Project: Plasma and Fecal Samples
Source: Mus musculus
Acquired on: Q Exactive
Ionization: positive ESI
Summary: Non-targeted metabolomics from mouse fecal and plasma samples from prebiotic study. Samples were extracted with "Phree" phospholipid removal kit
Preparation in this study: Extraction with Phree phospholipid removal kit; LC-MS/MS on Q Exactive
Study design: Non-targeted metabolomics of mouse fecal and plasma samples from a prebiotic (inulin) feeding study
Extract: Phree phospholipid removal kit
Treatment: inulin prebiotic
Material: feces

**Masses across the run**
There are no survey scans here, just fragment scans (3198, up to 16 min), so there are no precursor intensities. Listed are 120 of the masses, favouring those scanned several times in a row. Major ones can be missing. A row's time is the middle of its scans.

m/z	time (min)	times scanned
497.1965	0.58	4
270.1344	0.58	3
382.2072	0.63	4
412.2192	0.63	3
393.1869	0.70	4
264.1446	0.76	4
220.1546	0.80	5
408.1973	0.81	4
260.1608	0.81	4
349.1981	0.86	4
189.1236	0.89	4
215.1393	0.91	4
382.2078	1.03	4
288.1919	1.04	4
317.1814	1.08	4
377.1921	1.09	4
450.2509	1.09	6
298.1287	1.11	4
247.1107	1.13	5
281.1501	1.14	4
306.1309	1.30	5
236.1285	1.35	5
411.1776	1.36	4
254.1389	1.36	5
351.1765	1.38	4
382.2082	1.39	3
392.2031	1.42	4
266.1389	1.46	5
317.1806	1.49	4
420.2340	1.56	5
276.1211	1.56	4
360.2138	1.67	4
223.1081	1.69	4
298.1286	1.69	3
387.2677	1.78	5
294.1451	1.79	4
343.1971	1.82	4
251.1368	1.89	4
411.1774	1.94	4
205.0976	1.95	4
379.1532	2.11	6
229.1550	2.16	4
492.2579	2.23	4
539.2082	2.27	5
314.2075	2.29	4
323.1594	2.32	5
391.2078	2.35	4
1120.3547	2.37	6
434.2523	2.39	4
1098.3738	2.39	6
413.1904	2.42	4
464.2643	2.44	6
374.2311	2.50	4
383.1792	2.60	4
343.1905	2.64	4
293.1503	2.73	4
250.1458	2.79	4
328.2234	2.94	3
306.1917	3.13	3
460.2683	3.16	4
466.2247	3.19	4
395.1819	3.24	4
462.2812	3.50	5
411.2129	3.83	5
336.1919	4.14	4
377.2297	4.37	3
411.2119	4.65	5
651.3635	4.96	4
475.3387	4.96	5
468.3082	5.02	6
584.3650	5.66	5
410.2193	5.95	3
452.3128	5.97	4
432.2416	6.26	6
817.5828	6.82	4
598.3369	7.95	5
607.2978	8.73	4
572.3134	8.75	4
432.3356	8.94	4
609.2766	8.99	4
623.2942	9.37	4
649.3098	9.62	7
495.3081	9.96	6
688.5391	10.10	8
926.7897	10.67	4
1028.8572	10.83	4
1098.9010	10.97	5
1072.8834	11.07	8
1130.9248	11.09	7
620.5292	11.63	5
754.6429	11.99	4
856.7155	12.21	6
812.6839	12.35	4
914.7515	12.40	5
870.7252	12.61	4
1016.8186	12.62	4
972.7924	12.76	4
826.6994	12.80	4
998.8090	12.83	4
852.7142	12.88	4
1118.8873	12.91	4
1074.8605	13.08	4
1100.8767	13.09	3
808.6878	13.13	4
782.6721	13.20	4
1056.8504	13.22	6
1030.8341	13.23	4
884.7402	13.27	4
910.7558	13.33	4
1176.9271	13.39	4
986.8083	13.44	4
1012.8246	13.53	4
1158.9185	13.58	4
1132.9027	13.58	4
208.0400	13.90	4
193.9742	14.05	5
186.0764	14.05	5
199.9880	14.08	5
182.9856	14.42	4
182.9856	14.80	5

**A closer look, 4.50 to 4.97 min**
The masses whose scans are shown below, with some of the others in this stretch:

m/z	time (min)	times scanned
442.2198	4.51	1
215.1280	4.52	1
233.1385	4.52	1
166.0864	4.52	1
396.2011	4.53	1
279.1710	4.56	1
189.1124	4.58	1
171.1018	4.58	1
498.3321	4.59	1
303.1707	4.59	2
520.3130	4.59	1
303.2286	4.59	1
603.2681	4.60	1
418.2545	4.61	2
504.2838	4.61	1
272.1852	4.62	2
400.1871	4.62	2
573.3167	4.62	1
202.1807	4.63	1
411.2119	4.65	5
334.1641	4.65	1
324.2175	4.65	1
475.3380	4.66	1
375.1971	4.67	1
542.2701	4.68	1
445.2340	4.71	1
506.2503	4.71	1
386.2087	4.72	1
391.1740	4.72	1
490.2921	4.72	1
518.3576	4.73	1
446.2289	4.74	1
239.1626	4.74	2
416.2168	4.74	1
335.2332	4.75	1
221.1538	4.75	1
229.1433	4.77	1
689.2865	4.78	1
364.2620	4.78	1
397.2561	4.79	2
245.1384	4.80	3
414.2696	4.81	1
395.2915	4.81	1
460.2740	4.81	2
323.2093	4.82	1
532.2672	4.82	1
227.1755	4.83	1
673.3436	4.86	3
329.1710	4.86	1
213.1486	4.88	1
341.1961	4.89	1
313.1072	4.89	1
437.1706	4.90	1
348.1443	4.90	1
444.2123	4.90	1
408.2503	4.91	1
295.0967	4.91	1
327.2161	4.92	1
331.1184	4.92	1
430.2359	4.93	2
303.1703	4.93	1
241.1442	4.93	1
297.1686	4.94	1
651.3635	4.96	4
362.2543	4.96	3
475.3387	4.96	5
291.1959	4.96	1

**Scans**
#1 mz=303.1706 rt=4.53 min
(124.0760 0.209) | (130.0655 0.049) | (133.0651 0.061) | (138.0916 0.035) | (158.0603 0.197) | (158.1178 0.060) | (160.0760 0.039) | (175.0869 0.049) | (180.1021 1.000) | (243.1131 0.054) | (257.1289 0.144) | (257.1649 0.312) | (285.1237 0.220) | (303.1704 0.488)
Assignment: Assigned ions: 257.1649 C16H21N2O+, 180.1021 C10H14NO2+. C17H23N2O3+; most likely C17H22N2O3 as [M+H]+. No structure assigned.

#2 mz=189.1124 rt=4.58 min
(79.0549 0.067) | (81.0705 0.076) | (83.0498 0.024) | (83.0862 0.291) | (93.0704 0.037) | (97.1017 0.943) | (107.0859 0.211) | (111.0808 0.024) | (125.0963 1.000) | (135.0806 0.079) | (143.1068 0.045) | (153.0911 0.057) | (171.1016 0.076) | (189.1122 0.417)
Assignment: [M+H]+, C9H16O4, O=C(O)CCCCCCCC(=O)O, Azelaic acid [level 2]

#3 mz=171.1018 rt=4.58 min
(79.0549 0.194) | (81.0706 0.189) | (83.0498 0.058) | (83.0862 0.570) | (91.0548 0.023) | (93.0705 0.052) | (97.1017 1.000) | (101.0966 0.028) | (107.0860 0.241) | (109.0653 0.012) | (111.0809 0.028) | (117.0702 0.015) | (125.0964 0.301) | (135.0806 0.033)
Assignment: Comes out with scan 2, and together they fit one molecule, C9H16O4, as [M+H]+ there and [M+H-H2O]+ here. So this ion is probably C9H15O3+.

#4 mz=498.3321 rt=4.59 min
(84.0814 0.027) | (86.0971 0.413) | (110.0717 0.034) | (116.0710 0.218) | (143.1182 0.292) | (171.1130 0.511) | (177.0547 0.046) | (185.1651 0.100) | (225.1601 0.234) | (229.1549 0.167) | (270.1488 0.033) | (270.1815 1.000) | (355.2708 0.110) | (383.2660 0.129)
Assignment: C24H44N5O6+; most likely C24H43N5O6 as [M+H]+. No structure assigned.

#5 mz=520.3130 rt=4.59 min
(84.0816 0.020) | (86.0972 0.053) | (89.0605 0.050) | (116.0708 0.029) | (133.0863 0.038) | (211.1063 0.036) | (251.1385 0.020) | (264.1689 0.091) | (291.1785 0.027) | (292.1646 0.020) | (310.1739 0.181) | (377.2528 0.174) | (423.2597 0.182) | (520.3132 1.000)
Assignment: Comes out with scan 4, and together they fit one molecule, C24H43N5O6, as [M+H]+ there and [M+Na]+ here. The ion is then C24H43N5NaO6+.

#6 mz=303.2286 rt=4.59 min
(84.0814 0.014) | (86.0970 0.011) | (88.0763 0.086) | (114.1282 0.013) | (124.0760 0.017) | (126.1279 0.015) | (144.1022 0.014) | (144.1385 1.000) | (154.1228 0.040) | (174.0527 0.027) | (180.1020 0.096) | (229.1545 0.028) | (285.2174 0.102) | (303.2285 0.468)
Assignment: C15H31N2O4+; most likely C15H30N2O4 as [M+H]+. No structure assigned. Class: Carboxylic acids and derivatives.

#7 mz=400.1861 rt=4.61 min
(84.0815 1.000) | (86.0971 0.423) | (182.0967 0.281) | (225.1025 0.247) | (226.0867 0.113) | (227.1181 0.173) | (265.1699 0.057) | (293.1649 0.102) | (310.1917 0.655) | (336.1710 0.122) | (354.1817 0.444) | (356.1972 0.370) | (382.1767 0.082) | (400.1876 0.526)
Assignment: Precursor loses CO2 to 356.1972, CH2O2 to 354.1817, CH2O2 + H2O to 336.1710. Tentative composition C21H26N3O5+.

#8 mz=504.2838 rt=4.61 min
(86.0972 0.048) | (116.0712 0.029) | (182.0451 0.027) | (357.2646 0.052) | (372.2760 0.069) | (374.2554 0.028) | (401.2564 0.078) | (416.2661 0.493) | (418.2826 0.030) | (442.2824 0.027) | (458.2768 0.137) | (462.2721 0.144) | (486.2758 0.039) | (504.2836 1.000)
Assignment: Small ions: 116.0712 C5H10NO2+, 86.0972 C5H12N+. Ranked ion formulas (unconfirmed): C28H39N3NaO4+ 0.16.

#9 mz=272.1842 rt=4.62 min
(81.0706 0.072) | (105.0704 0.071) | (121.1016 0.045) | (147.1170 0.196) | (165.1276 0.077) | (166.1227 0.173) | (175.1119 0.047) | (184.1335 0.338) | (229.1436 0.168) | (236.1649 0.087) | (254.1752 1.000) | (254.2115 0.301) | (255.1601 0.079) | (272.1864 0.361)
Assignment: Composition C14H26NO4+; not identified further.

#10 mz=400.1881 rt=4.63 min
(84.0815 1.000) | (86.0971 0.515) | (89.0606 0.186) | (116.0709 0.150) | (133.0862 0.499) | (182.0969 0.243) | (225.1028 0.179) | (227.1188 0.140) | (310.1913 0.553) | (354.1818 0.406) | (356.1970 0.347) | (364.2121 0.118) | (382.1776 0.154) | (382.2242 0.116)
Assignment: Precursor loses H2O to 382.1776. Fragments: 310.1913 C19H24N3O+, 84.0815 C5H10N+. Tentative composition C21H26N3O5+.

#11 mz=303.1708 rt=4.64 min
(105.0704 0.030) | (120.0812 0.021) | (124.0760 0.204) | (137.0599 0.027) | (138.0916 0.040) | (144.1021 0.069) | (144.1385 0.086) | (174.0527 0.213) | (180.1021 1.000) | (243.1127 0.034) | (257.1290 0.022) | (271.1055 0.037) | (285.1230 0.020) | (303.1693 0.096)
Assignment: C17H23N2O3+; most likely C17H22N2O3 as [M+H]+. No structure assigned. A better scan would help confirm this.

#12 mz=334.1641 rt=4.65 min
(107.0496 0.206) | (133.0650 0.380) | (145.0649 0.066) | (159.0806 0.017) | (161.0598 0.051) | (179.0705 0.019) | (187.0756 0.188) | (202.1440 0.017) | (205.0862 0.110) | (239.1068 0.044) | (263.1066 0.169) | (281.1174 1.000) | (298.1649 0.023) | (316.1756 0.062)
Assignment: Assigned product ions: 281.1174 C18H17O3+, 263.1066 C18H15O2+, 205.0862 C12H13O3+, 187.0756 C12H11O2+, 133.0650 C9H9O+, 107.0496 C7H7O+. C18H24NO5+; most likely C18H20O5 as [M+NH4]+. No structure assigned.

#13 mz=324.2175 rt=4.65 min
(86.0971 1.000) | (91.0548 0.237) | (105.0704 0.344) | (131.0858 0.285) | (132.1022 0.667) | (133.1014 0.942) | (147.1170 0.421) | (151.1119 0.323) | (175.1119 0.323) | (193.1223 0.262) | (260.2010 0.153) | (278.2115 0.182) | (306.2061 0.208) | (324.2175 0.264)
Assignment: Level 3: C18H29NO4 | [M+H]+ | JA-L-Ile or isomer | CCC=CCC1C(=O)CCC1CC(=O)NC(C(=O)O)C(C)CC

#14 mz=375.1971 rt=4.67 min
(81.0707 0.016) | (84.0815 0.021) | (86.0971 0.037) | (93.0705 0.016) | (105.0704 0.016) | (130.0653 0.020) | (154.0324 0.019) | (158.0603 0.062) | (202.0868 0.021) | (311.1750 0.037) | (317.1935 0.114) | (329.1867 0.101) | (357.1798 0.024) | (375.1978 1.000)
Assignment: Small ions: 130.0653 C9H8N+, 93.0705 C7H9+, 86.0971 C5H12N+, 84.0815 C5H10N+, 81.0707 C6H9+. Often a marker: 130.0653 (indole methylene), 86.0971 (leucine or isoleucine immonium), 84.0815 (lysine or pipecolate immonium); isomers are possible.

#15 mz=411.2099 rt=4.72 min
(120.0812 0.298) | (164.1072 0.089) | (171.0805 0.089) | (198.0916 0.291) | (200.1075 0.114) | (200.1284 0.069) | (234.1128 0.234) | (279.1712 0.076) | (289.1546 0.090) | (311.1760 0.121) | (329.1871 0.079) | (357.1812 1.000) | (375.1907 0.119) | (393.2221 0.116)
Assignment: Small ions: 164.1072 C10H14NO+, 120.0812 C8H10N+. Often a marker: 120.0812 (phenylalanine immonium); isomers are possible.

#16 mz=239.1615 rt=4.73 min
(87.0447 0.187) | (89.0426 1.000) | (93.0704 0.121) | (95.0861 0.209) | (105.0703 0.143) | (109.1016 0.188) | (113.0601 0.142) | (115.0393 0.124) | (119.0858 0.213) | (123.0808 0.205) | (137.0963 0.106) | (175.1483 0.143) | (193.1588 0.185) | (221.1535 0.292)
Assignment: Small ions: 87.0447 C4H7O2+.

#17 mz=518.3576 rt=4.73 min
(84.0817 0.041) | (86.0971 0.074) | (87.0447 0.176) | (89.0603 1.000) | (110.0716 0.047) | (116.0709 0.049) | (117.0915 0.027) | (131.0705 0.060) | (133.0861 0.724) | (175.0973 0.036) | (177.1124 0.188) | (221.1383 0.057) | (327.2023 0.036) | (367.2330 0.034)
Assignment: Small ions: 133.0861 C6H13O3+, 131.0705 C6H11O3+, 89.0603 C4H9O2+, 87.0447 C4H7O2+, 86.0971 C5H12N+. Often a marker: 133.0861 (polyethylene glycol unit), 89.0603 (polyethylene glycol unit); isomers are possible.

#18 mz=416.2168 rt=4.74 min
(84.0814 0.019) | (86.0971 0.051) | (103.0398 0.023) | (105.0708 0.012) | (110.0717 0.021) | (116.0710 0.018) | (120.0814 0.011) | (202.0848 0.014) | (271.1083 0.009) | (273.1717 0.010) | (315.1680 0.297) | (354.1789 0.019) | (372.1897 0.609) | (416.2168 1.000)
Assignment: C20H31N3NaO5+; most likely C20H31N3O5 as [M+Na]+. No structure assigned.

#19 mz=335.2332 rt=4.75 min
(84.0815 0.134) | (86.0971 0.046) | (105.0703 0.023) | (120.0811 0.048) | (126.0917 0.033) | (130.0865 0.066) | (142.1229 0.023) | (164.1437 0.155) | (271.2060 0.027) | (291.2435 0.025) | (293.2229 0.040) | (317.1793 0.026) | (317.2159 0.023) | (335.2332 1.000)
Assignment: C19H31N2O3+; most likely C19H30N2O3 as [M+H]+. No structure assigned.

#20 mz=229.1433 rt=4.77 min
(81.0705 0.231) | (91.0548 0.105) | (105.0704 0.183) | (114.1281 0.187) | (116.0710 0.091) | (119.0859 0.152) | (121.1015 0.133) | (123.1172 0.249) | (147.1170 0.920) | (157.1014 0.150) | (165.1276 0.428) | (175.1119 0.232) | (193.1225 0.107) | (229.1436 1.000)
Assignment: Precursor loses 2 H2O to 193.1225, 3 H2O to 175.1119, CH2O2 + H2O to 165.1276. Fragments: 175.1119 C12H15O+, 165.1276 C11H17O+, 147.1170 C11H15+, 123.1172 C9H15+. Likely the lipid FA 12:2;O2 (C12H20O4, [M+H]+).

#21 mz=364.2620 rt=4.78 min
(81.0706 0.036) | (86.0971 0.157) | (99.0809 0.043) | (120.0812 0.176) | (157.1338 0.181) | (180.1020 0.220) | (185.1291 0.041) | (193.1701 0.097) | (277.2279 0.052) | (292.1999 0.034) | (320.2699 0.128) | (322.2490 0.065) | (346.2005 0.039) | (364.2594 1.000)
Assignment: Small ions: 157.1338 C8H17N2O+, 120.0812 C8H10N+, 99.0809 C6H11O+, 86.0971 C5H12N+, 81.0706 C6H9+. Often a marker: 120.0812 (phenylalanine immonium), 86.0971 (leucine or isoleucine immonium); isomers are possible.

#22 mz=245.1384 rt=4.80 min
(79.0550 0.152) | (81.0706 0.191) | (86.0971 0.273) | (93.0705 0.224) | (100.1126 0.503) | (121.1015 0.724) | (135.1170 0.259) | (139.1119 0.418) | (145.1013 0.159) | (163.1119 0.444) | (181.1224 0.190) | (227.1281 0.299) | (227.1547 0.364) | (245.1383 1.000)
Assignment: Precursor loses H2O to 227.1281, CH2O2 + H2O to 181.1224. Small ions: 139.1119 C9H15O+, 135.1170 C10H15+, 121.1015 C9H13+, 100.1126 C6H14N+, 86.0971 C5H12N+. Often a marker: 86.0971 (leucine or isoleucine immonium); isomers are possible.

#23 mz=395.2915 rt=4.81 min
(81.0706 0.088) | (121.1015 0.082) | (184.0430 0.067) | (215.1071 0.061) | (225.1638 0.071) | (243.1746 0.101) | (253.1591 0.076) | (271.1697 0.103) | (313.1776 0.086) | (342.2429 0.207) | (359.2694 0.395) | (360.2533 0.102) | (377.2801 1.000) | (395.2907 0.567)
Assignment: C22H39N2O4+; most likely C22H38N2O4 as [M+H]+. No structure assigned.

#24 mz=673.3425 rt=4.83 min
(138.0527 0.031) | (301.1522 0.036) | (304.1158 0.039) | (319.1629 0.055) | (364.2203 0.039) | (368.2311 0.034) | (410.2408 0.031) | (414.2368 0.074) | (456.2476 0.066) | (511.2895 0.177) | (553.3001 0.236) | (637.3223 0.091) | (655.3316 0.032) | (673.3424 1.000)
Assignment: Precursor loses H2O to 655.3316, 2 H2O to 637.3223, C6H10O5 to 511.2895. Peaks explained: 456.2476 C23H35N3NaO5+, 414.2368 C21H33N3NaO4+, 364.2203 C17H31N3NaO4+. C32H50N4NaO10+; most likely C32H50N4O10 as [M+Na]+. No structure assigned.
Chance of each structure for C32H50N4O10 [M+Na]+:
  CC(C)CC(NC(=O)C(Cc1ccccc1)NCC(=O)C(O)C(O)C(O)CO)C(=O)NC(CC(C)C)C(=O)N1CCCC1C(=O)O (in silico) 0.06
  CCC(C)C(NC(=O)C(Cc1ccccc1)NCC(=O)C(O)C(O)C(O)CO)C(=O)NC(CC(C)C)C(=O)N1CCCC1C(=O)O (in silico) 0.03
  CCC(C)C(NC(=O)C(CC(C)C)NC(=O)C(Cc1ccccc1)NCC(=O)C(O)C(O)C(O)CO)C(=O)N1CCCC1C(=O)O (in silico) 0.03
  something else 0.88

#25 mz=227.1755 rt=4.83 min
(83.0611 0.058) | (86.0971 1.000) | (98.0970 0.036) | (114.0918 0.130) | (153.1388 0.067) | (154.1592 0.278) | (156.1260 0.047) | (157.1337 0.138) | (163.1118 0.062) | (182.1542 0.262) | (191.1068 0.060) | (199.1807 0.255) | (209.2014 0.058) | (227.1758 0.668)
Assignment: C12H23N2O2+; most likely C12H22N2O2 as [M+H]+. No structure assigned. Class: Carboxylic acids and derivatives.
Chance of each structure for C12H22N2O2 [M+H]+:
  Cyclo(L-leucyl-leucyl), CC(C)CC1NC(=O)C(CC(C)C)NC1=O 0.51
  Cyclo-(Leu-Ile), CCC(C)C1N=C(O)C(CC(C)C)N=C1O 0.04
  something else 0.45

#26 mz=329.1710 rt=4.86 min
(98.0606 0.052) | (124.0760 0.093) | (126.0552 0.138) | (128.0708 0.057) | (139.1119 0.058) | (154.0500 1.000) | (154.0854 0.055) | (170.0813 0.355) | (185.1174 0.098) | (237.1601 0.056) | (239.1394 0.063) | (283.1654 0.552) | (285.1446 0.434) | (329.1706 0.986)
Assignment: Fragments: 283.1654 C14H23N2O4+, 154.0500 C7H8NO3+. Composition C15H25N2O6+; not identified further.

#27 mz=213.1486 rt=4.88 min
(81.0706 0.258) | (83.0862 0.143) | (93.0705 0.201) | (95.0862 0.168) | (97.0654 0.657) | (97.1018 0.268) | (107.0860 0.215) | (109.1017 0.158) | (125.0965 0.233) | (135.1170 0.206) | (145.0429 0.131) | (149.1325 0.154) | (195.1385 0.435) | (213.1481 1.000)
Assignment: Precursor loses H2O to 195.1385, CH2O2 + H2O to 149.1325. Small ions: 125.0965 C8H13O+, 107.0860 C8H11+, 97.1018 C7H13+, 97.0654 C6H9O+, 81.0706 C6H9+.

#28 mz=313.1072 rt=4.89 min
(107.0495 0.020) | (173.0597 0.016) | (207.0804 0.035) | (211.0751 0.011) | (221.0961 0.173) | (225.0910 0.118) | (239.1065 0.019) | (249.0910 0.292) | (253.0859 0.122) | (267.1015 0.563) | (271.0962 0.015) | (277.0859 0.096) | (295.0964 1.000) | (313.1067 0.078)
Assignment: Composition C18H17O5+; not identified further.

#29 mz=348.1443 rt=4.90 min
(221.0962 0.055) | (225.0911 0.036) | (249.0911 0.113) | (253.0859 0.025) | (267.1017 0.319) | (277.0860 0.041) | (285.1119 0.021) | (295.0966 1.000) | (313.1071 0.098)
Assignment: Composition C18H22NO6+; not identified further.

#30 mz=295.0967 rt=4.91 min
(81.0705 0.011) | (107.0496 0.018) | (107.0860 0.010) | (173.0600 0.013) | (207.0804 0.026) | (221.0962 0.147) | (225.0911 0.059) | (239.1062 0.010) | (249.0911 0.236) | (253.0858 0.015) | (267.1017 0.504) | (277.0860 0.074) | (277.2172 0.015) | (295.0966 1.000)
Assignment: Composition C18H15O4+; not identified further.

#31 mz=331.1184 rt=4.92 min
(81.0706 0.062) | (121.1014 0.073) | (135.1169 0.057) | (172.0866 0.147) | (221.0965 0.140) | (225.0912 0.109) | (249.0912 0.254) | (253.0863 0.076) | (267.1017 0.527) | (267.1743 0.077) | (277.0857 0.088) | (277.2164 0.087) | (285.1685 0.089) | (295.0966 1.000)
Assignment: C18H19O6+; most likely C18H18O6 as [M+H]+. No structure assigned.

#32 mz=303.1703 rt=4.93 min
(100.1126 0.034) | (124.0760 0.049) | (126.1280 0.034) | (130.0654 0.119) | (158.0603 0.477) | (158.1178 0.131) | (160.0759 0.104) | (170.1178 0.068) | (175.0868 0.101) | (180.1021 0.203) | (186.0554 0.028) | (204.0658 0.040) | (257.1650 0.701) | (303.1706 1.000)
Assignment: Peaks explained: 257.1650 C16H21N2O+, 180.1021 C10H14NO2+, 158.1178 C8H16NO2+, 158.0603 C10H8NO+. C17H23N2O3+; most likely C17H22N2O3 as [M+H]+. No structure assigned.

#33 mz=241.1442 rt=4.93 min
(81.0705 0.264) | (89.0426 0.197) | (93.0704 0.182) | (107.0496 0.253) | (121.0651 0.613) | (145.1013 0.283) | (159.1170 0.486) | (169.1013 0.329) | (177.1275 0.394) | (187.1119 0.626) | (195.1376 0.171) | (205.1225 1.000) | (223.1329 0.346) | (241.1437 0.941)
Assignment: C13H21O4+; most likely C13H20O4 as [M+H]+. No structure assigned.

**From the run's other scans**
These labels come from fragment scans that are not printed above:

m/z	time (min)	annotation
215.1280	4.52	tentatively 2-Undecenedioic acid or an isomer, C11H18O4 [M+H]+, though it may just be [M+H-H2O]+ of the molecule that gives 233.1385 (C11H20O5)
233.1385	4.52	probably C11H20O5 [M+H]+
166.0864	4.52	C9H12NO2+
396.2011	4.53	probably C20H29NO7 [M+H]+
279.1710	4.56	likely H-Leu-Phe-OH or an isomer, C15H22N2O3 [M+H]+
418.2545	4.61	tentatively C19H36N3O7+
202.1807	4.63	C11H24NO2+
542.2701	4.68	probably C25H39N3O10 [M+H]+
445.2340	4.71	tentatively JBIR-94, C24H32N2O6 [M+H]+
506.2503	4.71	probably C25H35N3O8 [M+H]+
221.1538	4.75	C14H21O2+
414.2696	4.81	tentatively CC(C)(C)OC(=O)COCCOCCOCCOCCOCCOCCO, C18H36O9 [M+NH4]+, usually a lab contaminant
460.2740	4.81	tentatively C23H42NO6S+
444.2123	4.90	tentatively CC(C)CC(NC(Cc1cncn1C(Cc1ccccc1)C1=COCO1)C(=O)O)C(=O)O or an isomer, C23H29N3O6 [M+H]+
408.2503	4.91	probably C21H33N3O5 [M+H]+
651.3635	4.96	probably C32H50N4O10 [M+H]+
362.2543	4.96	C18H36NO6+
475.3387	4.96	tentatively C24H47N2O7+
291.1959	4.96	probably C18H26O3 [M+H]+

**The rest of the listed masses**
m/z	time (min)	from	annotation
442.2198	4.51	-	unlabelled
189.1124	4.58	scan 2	putatively Azelaic acid, C9H16O4 [M+H]+
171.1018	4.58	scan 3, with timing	probably [M+H-H2O]+ of the molecule that gives 189.1124 (putatively Azelaic acid)
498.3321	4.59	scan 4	probably C24H43N5O6 [M+H]+
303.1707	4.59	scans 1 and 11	probably C17H22N2O3 [M+H]+
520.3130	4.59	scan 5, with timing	probably [M+Na]+ of the molecule that gives 498.3321 (C24H43N5O6)
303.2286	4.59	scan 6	probably C15H30N2O4 [M+H]+
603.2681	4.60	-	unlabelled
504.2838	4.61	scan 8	unlabelled
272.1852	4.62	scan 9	C14H26NO4+
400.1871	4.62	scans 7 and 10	tentatively C21H26N3O5+
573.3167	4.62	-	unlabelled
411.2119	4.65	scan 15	unlabelled
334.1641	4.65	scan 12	probably C18H20O5 [M+NH4]+
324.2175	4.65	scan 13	tentatively JA-L-Ile or an isomer, C18H29NO4 [M+H]+
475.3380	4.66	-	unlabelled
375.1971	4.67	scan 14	unlabelled
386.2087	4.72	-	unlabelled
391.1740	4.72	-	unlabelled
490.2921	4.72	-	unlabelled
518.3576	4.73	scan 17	unlabelled
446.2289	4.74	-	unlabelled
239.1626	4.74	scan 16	unlabelled
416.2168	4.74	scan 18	probably C20H31N3O5 [M+Na]+
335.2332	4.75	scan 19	probably C19H30N2O3 [M+H]+
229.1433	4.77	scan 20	likely FA 12:2;O2, C12H20O4 [M+H]+
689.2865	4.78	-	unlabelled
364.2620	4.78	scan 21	unlabelled
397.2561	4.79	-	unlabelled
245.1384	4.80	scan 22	unlabelled
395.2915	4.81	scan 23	probably C22H38N2O4 [M+H]+
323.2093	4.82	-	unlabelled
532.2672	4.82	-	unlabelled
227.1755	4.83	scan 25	probably C12H22N2O2 [M+H]+
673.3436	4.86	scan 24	probably C32H50N4O10 [M+Na]+
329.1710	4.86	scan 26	C15H25N2O6+
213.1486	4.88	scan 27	unlabelled
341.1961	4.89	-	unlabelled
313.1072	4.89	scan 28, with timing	probably [M+H-H2O]+ of the molecule that gives 331.1184 (C18H18O6)
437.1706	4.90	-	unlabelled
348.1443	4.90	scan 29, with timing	probably [M+NH4]+ of the molecule that gives 331.1184 (C18H18O6)
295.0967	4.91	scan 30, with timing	probably [M+H-2H2O]+ of the molecule that gives 331.1184 (C18H18O6)
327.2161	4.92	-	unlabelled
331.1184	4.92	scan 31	probably C18H18O6 [M+H]+
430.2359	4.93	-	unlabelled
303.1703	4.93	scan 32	probably C17H22N2O3 [M+H]+
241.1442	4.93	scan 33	probably C13H20O4 [M+H]+
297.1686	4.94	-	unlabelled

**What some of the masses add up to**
- At 4.58 min, 2 masses probably come from one molecule, putatively Azelaic acid (C9H16O4): 189.1124 [M+H]+ and 171.1018 [M+H-H2O]+.
- At 4.59 min, 2 masses probably come from one molecule, C24H43N5O6: 498.3321 [M+H]+ and 520.3130 [M+Na]+.
- At 4.92 min, 4 masses probably come from one molecule, C18H18O6: 331.1184 [M+H]+, 348.1443 [M+NH4]+, 313.1072 [M+H-H2O]+ and 295.0967 [M+H-2H2O]+.